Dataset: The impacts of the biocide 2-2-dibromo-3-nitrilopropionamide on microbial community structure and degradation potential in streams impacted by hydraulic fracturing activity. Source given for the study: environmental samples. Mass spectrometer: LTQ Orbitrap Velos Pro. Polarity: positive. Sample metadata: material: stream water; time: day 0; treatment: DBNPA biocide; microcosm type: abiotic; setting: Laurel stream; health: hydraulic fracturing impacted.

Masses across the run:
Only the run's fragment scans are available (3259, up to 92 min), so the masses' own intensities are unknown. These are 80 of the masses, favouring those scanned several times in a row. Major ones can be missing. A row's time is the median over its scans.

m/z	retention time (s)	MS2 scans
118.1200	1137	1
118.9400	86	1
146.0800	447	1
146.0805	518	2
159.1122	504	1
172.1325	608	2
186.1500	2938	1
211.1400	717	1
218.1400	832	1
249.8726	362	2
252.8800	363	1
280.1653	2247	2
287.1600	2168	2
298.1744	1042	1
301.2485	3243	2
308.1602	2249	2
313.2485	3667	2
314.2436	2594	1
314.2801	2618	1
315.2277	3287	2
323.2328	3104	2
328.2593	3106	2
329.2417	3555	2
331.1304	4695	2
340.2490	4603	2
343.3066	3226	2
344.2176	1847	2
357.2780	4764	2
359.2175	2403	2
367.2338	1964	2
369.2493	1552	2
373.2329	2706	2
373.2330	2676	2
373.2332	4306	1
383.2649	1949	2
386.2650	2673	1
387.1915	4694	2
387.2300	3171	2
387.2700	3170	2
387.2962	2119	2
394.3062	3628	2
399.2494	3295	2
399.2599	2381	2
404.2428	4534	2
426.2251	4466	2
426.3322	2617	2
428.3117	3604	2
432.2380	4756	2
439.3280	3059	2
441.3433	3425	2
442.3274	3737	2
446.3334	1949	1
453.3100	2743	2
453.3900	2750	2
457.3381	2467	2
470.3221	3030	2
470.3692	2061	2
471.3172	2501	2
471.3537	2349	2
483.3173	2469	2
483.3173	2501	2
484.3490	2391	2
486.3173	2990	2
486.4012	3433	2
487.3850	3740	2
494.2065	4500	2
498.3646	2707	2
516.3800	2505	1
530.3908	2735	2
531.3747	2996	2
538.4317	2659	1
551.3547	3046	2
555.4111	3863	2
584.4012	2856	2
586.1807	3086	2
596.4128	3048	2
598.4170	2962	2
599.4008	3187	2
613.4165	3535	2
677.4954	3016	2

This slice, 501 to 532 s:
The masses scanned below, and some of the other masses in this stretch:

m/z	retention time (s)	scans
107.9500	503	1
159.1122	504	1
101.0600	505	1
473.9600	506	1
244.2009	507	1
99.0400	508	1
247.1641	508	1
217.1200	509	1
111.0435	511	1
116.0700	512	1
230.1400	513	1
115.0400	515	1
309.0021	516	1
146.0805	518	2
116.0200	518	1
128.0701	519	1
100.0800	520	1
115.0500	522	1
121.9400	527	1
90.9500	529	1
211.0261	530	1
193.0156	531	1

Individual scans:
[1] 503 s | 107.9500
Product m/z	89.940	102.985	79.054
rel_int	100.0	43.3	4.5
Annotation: Likely inorganic or metal-containing ion. Estimated probability 0.80.

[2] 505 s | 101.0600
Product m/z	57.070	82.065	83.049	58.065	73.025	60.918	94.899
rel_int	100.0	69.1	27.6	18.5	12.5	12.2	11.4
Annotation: Mass differences fit H2O to 83.049, CO2 to 57.070. Small ions: 57.070 C4H9+.

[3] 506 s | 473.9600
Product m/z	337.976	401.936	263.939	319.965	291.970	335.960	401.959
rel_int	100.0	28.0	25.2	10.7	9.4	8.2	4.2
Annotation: Likely inorganic or metal-containing ion. Estimated probability 0.80.

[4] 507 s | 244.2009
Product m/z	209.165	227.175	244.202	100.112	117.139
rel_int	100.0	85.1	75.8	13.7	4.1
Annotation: Ion C12H26N3O2+, likely [M+H]+ of C12H25N3O2; structure open. Estimated probability 0.85.
Candidates for C12H25N3O2 [M+H]+, with the chance of each:
N'-(6-aminohexyl)hexanediamide, NCCCCCCNC(=O)CCCCC(N)=O (0.14)
none of these (0.86)
Peaks:
100.112 C6H14N+ loss of C6H12N2O2
117.139 C6H17N2+ loss of C6H9NO2
209.165 C12H21N2O+ loss of H2O + NH3
227.175 C12H23N2O2+ loss of NH3
244.202 C12H26N3O2+ precursor

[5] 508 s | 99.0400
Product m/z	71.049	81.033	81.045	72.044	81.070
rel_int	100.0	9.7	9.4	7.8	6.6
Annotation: Unassigned.

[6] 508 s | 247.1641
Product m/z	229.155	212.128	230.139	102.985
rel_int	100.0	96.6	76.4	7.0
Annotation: Composition C11H23N2O4+; not identified further. Estimated probability 0.97.
Peaks:
212.128 C11H18NO3+ loss of H2O + NH3
229.155 C11H21N2O3+ loss of H2O
230.139 C11H20NO4+ loss of NH3

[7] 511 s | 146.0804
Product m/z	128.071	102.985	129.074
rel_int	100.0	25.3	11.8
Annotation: Ion C6H12NO3+, likely [M+H]+ of C6H11NO3; structure open. Estimated probability 0.97.
Peaks:
128.071 C6H10NO2+ loss of H2O

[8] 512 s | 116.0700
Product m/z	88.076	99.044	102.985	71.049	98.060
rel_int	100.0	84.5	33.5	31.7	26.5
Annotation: Ion C5H10NO2+, likely [M+H]+ of C5H9NO2; structure open. Estimated probability 0.78.
Peaks:
71.049 C4H7O+ loss of CH3NO
88.076 C4H10NO+ loss of CO
98.060 C5H8NO+ loss of H2O
99.044 C5H7O2+ loss of NH3

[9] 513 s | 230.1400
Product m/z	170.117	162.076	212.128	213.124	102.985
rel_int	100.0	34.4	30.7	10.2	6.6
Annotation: Tentative formulas, best first: C11H20NO4+ 0.65. Top candidate: [M+H]+ of C11H19NO4. Assuming C11H20NO4+: peaks explained: 212.128 C11H18NO3+, 170.117 C9H16NO2+, 162.076 C6H12NO4+.

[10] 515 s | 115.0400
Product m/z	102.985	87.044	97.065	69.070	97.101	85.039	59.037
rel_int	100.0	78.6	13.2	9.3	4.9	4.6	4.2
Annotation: Ion C5H7O3+, likely [M+H]+ of C5H6O3; structure open. Some main peaks are unassigned, so the spectrum may be mixed.

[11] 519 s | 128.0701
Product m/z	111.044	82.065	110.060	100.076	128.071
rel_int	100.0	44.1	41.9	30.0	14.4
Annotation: Composition C6H10NO2+; not identified further. Estimated probability 1.00.
Peaks:
82.065 C5H8N+ loss of CH2O2
100.076 C5H10NO+ loss of CO
110.060 C6H8NO+ loss of H2O
111.044 C6H7O2+ loss of NH3
128.071 C6H10NO2+ precursor

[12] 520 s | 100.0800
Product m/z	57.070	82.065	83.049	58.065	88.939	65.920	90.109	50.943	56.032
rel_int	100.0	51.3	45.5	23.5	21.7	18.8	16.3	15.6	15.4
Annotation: No annotation.

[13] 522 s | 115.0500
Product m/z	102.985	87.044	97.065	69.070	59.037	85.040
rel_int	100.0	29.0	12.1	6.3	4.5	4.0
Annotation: Best ion formula, uncertain: C4H7N2O2+. A better scan would help confirm this. Some main peaks are unassigned, so the spectrum may be mixed.

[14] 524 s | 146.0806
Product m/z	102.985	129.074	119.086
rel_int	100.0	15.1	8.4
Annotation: Best ion formula, uncertain: C6H12NO3+. Another ion of the same compound would help confirm this. Some main peaks are unassigned, so the spectrum may be mixed.

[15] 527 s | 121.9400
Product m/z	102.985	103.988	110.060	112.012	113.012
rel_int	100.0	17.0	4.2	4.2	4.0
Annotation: Likely inorganic or metal-containing ion. Estimated probability 0.80.

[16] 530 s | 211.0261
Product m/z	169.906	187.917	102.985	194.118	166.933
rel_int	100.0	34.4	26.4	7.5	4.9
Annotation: Likely inorganic or metal-containing ion. Estimated probability 0.80.

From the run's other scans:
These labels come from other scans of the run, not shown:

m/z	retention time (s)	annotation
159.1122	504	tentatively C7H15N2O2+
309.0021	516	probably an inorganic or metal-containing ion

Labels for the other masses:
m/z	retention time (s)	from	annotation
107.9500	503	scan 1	probably an inorganic or metal-containing ion
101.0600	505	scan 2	unlabelled
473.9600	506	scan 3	probably an inorganic or metal-containing ion
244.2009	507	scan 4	probably C12H25N3O2 [M+H]+
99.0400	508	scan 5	unlabelled
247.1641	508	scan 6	C11H23N2O4+
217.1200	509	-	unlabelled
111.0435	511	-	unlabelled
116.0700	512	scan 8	probably C5H9NO2 [M+H]+
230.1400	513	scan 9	unlabelled
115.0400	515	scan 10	probably C5H6O3 [M+H]+ (the spectrum may be mixed)
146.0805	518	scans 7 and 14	probably C6H11NO3 [M+H]+
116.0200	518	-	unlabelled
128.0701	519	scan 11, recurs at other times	C6H10NO2+ (perhaps background, or a peak's tail)
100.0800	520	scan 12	unlabelled
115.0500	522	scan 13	tentatively C4H7N2O2+ (the spectrum may be mixed)
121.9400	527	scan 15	probably an inorganic or metal-containing ion
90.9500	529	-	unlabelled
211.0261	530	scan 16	probably an inorganic or metal-containing ion
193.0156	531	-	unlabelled